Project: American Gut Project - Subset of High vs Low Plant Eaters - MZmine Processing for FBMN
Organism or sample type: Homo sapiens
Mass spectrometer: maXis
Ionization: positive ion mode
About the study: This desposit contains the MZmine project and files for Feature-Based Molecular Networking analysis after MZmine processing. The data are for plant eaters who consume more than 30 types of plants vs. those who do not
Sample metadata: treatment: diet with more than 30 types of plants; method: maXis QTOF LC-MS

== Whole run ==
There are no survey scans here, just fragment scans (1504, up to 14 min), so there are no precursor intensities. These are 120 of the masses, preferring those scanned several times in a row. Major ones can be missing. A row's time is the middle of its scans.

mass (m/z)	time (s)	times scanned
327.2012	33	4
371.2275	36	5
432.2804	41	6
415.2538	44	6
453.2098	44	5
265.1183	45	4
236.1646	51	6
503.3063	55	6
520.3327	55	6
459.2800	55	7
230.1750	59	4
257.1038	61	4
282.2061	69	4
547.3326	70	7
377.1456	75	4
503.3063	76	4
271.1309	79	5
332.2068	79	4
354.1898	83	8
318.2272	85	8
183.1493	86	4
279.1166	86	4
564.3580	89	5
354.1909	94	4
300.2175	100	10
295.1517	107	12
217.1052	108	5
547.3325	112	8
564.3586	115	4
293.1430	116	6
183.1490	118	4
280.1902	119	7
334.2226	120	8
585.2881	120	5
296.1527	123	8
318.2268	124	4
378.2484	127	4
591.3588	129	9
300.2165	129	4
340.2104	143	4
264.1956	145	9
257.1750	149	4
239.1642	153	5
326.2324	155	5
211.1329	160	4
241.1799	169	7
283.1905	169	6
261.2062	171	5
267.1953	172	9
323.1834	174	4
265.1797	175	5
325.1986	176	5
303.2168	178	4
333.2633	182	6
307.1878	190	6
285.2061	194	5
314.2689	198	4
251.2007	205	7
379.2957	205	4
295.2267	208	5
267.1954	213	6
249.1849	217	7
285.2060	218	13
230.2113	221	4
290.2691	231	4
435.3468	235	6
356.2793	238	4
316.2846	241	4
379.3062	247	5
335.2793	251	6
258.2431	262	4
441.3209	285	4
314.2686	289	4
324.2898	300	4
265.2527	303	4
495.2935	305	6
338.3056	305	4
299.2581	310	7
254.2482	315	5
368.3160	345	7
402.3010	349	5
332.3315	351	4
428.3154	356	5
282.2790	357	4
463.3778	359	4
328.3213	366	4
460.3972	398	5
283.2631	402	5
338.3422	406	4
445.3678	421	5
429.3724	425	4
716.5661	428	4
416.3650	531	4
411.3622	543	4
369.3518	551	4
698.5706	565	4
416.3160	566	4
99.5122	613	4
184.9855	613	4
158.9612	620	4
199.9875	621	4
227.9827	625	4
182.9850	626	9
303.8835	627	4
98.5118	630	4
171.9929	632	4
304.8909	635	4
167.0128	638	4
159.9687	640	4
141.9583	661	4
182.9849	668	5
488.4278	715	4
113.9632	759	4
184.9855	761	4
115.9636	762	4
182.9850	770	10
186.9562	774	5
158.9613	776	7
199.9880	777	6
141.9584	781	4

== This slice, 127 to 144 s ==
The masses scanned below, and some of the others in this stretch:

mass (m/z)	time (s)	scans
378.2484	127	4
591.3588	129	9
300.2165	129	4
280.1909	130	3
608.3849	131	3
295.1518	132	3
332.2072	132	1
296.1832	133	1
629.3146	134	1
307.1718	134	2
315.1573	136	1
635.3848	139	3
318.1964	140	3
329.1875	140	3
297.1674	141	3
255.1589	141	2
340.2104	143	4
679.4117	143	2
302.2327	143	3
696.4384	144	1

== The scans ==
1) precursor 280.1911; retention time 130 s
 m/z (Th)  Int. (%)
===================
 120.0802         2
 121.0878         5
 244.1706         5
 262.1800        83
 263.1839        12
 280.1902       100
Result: Tentative composition C16H26NO3+. Estimated probability 0.81.
Assigned peaks:
m/z 262.1800 C16H24NO2+ (H2O lost)
m/z 280.1902 C16H26NO3+ (precursor)

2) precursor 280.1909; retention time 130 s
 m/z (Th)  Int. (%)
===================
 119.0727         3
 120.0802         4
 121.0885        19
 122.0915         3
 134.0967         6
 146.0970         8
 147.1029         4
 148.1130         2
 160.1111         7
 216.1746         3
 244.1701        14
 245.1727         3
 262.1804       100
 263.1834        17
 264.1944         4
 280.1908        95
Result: The ion is C16H26NO3+. Estimated probability 0.92.
Assigned peaks:
m/z 121.0885 C8H11N+•
m/z 134.0967 C9H12N+
m/z 146.0970 C10H12N+
m/z 160.1111 C11H14N+
m/z 244.1701 C16H22NO+ (2 H2O lost)
m/z 262.1804 C16H24NO2+ (H2O lost)
m/z 280.1908 C16H26NO3+ (precursor)

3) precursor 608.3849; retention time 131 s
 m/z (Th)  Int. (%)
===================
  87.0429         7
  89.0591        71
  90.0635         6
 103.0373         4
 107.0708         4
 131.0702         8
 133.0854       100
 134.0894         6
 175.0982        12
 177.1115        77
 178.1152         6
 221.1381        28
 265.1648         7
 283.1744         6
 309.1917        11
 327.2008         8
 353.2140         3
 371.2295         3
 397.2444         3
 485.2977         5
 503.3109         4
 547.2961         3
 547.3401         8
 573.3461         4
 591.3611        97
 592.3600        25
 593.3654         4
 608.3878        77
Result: Fragments with one fitting formula: 133.0854 C6H13O3+, 131.0702 C6H11O3+, 89.0591 C4H9O2+. Possible markers: 133.0854 (polyethylene glycol unit), 89.0591 (polyethylene glycol unit).

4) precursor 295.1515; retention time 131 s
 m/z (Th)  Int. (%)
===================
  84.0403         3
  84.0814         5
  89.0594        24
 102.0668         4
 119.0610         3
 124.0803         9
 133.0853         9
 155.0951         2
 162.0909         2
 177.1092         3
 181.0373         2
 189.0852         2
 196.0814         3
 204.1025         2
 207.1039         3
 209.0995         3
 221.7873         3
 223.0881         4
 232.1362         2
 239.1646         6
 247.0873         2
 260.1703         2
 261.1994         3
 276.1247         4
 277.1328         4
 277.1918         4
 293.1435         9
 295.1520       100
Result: Fragments with one fitting formula: 89.0594 C4H9O2+. Possible markers: 89.0594 (polyethylene glycol unit).

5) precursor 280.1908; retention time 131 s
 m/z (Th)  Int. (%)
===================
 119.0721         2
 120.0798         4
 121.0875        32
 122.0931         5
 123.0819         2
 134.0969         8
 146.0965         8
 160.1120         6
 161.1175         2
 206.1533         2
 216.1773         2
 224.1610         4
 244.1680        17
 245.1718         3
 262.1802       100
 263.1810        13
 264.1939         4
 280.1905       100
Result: Likely formula C16H25NO3 ([M+H]+, ion C16H26NO3+). Estimated probability 0.96.
Assigned peaks:
m/z 120.0798 C8H10N+
m/z 121.0875 C8H11N+•
m/z 134.0969 C9H12N+
m/z 146.0965 C10H12N+
m/z 160.1120 C11H14N+
m/z 244.1680 C16H22NO+ (2 H2O lost)
m/z 262.1802 C16H24NO2+ (H2O lost)
m/z 280.1905 C16H26NO3+ (precursor)
Possible structures for C16H25NO3 [M+H]+ (probability):
6% CC1CC2CC(=O)C3(O)CCCN4CCCC23C4(O)C1
5% Serratine, CC1(O)CC(O)C23CCCN4CCCC42C(=O)CC3C1
89% not listed

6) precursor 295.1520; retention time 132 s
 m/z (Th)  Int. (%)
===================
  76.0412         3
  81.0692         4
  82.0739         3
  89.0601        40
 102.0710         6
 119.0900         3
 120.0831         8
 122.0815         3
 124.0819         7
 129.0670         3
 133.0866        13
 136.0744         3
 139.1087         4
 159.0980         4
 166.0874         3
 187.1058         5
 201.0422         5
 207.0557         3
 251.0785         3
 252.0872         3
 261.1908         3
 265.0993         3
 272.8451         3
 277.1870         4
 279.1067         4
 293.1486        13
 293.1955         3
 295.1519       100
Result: Tentative composition C14H24NaO5+. The call may need more than this one scan.

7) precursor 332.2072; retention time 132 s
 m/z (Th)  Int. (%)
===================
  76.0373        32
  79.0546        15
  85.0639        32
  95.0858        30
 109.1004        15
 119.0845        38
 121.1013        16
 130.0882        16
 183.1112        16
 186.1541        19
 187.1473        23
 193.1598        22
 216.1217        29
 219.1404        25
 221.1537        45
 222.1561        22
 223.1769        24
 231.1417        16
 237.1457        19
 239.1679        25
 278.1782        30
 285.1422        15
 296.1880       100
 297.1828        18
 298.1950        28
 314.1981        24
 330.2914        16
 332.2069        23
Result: Fragments with one fitting formula: 121.1013 C9H13+, 119.0845 C9H11+, 109.1004 C8H13+, 95.0858 C7H11+, 79.0546 C6H7+.

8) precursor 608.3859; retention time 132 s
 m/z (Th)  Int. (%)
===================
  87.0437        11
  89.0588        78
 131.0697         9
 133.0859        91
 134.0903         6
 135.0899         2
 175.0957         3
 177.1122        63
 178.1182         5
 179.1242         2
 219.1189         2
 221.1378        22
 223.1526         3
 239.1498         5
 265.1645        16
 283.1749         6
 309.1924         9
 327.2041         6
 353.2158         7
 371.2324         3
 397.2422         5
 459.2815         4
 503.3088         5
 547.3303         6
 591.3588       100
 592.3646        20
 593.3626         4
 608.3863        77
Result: Likely HO-PEG13-OH, OCCOCCOCCOCCOCCOCCOCCOCCOCCOCCOCCOCCOCCO (C26H54O14, [M+NH4]+). Estimated probability 0.86.
Assigned peaks:
m/z 87.0437 C4H7O2+
m/z 89.0588 C4H9O2+ from *CCOCCO
m/z 131.0697 C6H11O3+
m/z 133.0859 C6H13O3+ from *CCOCCOCCO
m/z 177.1122 C8H17O4+ from *CCOCCOCCOCCO
m/z 221.1378 C10H21O5+ from *CCOCCOCCOCCOCCO
m/z 265.1645 C12H25O6+ from *CCOCCOCCOCCOCCOCCO
m/z 283.1749 C12H27O7+ from *OCCOCCOCCOCCOCCOCCO
m/z 547.3303 C24H51O13+ from *OCCOCCOCCOCCOCCOCCOCCOCCOCCOCCOCCOCCO
m/z 591.3588 C26H55O14+ (NH3 lost)
m/z 608.3863 C26H58NO14+ (precursor)
Possible structures for C26H54O14 [M+NH4]+ (probability):
86% HO-PEG13-OH, OCCOCCOCCOCCOCCOCCOCCOCCOCCOCCOCCOCCOCCO
14% not listed

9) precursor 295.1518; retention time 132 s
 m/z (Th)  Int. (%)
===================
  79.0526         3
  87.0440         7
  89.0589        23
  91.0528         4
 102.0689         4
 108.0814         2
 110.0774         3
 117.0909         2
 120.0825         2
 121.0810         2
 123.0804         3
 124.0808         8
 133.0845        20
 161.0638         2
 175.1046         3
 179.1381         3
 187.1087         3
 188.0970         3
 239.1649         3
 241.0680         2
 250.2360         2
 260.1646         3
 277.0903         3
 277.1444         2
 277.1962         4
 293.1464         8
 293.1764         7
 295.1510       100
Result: Fragments with one fitting formula: 123.0804 C8H11O+, 117.0909 C6H13O2+, 89.0589 C4H9O2+, 87.0440 C4H7O2+. Possible markers: 89.0589 (polyethylene glycol unit).

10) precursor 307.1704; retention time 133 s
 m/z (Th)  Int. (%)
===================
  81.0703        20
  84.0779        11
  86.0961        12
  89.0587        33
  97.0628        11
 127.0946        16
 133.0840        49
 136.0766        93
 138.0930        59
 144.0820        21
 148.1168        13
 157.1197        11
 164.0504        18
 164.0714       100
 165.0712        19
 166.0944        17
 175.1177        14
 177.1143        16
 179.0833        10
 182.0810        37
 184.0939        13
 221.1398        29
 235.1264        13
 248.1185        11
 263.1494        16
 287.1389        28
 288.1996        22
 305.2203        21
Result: Fragments with one fitting formula: 89.0587 C4H9O2+, 86.0961 C5H12N+, 81.0703 C6H9+. Possible markers: 89.0587 (polyethylene glycol unit).

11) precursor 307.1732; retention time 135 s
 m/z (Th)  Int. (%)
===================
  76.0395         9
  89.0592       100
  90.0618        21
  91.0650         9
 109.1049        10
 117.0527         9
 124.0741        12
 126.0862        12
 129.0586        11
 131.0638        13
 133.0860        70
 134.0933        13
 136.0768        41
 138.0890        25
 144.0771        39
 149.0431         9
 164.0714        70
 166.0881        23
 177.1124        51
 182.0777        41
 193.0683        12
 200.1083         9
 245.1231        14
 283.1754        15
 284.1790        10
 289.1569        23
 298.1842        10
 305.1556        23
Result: Tentative composition C14H27O7+. This scan alone may not settle the call.

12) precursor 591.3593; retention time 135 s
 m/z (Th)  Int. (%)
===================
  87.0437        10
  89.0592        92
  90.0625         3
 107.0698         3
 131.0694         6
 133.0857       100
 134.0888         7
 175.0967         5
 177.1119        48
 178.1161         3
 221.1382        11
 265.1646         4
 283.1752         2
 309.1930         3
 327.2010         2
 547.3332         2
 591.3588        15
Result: Comes out with scan 8, and together they fit one molecule, C26H54O14, as [M+NH4]+ there and [M+H]+ here. Putatively HO-PEG13-OH (C26H54O14, [M+H]+): OCCOCCOCCOCCOCCOCCOCCOCCOCCOCCOCCOCCOCCO.
Assigned peaks:
m/z 87.0437 C4H7O2+
m/z 89.0592 C4H9O2+ from *CCOCCO
m/z 131.0694 C6H11O3+
m/z 133.0857 C6H13O3+ from *CCOCCOCCO
m/z 175.0967 C8H15O4+
m/z 177.1119 C8H17O4+ from *CCOCCOCCOCCO
m/z 221.1382 C10H21O5+ from *CCOCCOCCOCCOCCO
m/z 265.1646 C12H25O6+ from *CCOCCOCCOCCOCCOCCO
m/z 591.3588 C26H55O14+ (precursor)

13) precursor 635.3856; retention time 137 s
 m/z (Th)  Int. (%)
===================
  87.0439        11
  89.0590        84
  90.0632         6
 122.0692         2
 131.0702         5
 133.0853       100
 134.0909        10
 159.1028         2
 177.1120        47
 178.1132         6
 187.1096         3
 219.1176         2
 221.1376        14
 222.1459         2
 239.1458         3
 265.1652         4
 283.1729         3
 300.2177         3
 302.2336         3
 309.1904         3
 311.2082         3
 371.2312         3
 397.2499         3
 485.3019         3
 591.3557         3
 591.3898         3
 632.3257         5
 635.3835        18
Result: Likely HO-PEG14-OH, OCCOCCOCCOCCOCCOCCOCCOCCOCCOCCOCCOCCOCCOCCO (C28H58O15, [M+H]+). Estimated probability 0.79.
Assigned peaks:
m/z 87.0439 C4H7O2+
m/z 89.0590 C4H9O2+ from *CCOCCO
m/z 131.0702 C6H11O3+
m/z 133.0853 C6H13O3+ from *CCOCCOCCO
m/z 177.1120 C8H17O4+ from *CCOCCOCCOCCO
m/z 221.1376 C10H21O5+ from *CCOCCOCCOCCOCCO
m/z 635.3835 C28H59O15+ (precursor)
Possible structures for C28H58O15 [M+H]+ (probability):
79% HO-PEG14-OH, OCCOCCOCCOCCOCCOCCOCCOCCOCCOCCOCCOCCOCCOCCO
21% not listed

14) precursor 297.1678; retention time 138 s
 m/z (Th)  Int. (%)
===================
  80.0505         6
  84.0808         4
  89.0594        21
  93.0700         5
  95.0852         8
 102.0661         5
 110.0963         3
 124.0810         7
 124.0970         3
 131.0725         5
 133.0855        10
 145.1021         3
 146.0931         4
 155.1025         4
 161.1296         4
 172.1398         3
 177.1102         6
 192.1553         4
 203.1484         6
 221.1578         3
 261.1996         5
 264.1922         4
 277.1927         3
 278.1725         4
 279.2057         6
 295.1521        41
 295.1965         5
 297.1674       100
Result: Fragments with one fitting formula: 133.0855 C6H13O3+, 110.0963 C7H12N+, 95.0852 C7H11+, 93.0700 C7H9+, 89.0594 C4H9O2+, 84.0808 C5H10N+. Possible markers: 133.0855 (polyethylene glycol unit), 89.0594 (polyethylene glycol unit).

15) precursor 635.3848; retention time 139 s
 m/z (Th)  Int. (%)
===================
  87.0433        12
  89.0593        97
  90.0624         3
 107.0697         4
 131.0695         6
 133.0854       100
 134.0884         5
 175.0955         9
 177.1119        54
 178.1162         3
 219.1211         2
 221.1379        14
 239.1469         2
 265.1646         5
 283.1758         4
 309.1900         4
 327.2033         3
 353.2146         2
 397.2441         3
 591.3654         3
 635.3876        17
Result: Likely HO-PEG14-OH, OCCOCCOCCOCCOCCOCCOCCOCCOCCOCCOCCOCCOCCOCCO (C28H58O15, [M+H]+). Estimated probability 0.81. Class: Organooxygen compounds.
Assigned peaks:
m/z 87.0433 C4H7O2+
m/z 89.0593 C4H9O2+ from *CCOCCO
m/z 107.0697 C4H11O3+ from *OCCOCCO
m/z 131.0695 C6H11O3+
m/z 133.0854 C6H13O3+ from *CCOCCOCCO
m/z 175.0955 C8H15O4+
m/z 177.1119 C8H17O4+ from *CCOCCOCCOCCO
m/z 221.1379 C10H21O5+ from *CCOCCOCCOCCOCCO
m/z 265.1646 C12H25O6+ from *CCOCCOCCOCCOCCOCCO
m/z 283.1758 C12H27O7+ from *OCCOCCOCCOCCOCCOCCO
m/z 309.1900 C14H29O7+ from *CCOCCOCCOCCOCCOCCOCCO
m/z 635.3876 C28H59O15+ (precursor)
Possible structures for C28H58O15 [M+H]+ (probability):
81% HO-PEG14-OH, OCCOCCOCCOCCOCCOCCOCCOCCOCCOCCOCCOCCOCCOCCO
19% not listed

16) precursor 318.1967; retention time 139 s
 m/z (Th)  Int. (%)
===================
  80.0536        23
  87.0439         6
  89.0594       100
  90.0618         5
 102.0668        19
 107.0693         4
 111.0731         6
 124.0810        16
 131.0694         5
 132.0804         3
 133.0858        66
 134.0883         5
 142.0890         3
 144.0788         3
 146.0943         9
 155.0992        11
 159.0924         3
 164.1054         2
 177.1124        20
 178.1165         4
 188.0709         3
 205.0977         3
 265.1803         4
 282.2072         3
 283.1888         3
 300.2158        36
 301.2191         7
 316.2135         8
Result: Fragments with one fitting formula: 89.0594 C4H9O2+, 87.0439 C4H7O2+. Possible markers: 89.0594 (polyethylene glycol unit).

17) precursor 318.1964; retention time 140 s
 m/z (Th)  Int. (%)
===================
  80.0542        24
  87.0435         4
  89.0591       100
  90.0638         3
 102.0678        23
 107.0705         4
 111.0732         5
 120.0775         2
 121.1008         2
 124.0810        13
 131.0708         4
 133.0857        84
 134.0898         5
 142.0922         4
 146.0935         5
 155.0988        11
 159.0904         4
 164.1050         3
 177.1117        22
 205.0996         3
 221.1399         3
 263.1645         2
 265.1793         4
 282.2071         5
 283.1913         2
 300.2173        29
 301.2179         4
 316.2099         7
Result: Fragments with one fitting formula: 89.0591 C4H9O2+. Possible markers: 89.0591 (polyethylene glycol unit).

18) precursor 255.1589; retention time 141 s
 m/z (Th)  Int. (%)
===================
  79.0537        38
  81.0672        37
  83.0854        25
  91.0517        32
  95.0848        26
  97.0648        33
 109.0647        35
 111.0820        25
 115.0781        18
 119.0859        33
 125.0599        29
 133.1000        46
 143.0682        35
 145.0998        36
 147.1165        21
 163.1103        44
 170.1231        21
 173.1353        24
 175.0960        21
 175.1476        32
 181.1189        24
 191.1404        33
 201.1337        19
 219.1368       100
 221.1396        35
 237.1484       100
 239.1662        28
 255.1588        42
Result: The ion is C14H23O4+. Estimated probability 0.95.
Assigned peaks:
m/z 79.0537 C6H7+
m/z 83.0854 C6H11+
m/z 95.0848 C7H11+
m/z 97.0648 C6H9O+
m/z 109.0647 C7H9O+
m/z 119.0859 C9H11+
m/z 125.0599 C7H9O2+
m/z 133.1000 C10H13+
m/z 145.0998 C11H13+
m/z 147.1165 C11H15+
m/z 175.0960 C8H15O4+ (C6H8 lost)
m/z 175.1476 C13H19+ (CH4O4 lost)
m/z 219.1368 C14H19O2+ (2 H2O lost)
m/z 237.1484 C14H21O3+ (H2O lost)
m/z 255.1588 C14H23O4+ (precursor)

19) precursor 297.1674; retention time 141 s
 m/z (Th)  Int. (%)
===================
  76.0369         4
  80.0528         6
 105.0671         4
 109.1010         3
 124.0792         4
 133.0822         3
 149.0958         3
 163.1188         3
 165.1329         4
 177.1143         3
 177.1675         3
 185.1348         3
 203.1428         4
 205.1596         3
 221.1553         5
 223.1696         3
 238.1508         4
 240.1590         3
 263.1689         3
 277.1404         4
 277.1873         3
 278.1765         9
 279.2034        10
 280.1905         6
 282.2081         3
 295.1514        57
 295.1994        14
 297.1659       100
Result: Fragments with one fitting formula: 149.0958 C10H13O+, 109.1010 C8H13+.

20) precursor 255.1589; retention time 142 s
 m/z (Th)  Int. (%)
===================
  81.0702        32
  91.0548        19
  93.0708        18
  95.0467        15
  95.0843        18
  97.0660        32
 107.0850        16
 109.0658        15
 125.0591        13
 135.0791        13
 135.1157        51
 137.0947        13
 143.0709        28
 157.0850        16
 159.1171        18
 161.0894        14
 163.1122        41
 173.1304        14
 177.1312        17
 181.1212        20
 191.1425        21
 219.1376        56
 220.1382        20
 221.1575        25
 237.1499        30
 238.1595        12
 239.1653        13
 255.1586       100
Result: The ion is C14H23O4+.

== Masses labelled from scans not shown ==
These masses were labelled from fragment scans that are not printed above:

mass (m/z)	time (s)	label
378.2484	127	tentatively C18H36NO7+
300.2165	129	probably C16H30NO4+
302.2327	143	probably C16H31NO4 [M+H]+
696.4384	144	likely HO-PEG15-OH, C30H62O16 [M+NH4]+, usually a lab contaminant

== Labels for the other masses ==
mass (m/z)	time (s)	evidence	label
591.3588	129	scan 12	putatively HO-PEG13-OH, C26H54O14 [M+H]+, usually a lab contaminant
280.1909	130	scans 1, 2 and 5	probably C16H25NO3 [M+H]+
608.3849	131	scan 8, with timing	probably [M+NH4]+ of the molecule that gives 591.3588 (putatively HO-PEG13-OH), usually a lab contaminant
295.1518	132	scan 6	tentatively C14H24NaO5+
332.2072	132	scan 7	no label
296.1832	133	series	likely a PEG-type polymer or detergent, in a series 44.026 Da apart in neutral mass
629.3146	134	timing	probably [M+K]+ of the molecule that gives 591.3588 (putatively HO-PEG13-OH), usually a lab contaminant
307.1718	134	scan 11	tentatively C14H27O7+
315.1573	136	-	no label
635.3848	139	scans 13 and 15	likely HO-PEG14-OH, C28H58O15 [M+H]+, usually a lab contaminant
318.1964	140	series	likely a PEG-type polymer or detergent, in a series 44.026 Da apart in neutral mass
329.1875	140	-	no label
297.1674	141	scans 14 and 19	no label
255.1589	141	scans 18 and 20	C14H23O4+
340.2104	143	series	likely a PEG-type polymer or detergent, in a series 44.026 Da apart in neutral mass
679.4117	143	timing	probably [M+H]+ of the molecule that gives 696.4384 (likely HO-PEG15-OH), usually a lab contaminant

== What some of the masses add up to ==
- At 129 s, 3 masses probably come from one molecule, putatively HO-PEG13-OH (C26H54O14), usually a lab contaminant: 591.3588 [M+H]+, 608.3849 [M+NH4]+ and 629.3146 [M+K]+.
- At 144 s, 2 masses probably come from one molecule, likely HO-PEG15-OH (C30H62O16), usually a lab contaminant: 696.4384 [M+NH4]+ and 679.4117 [M+H]+.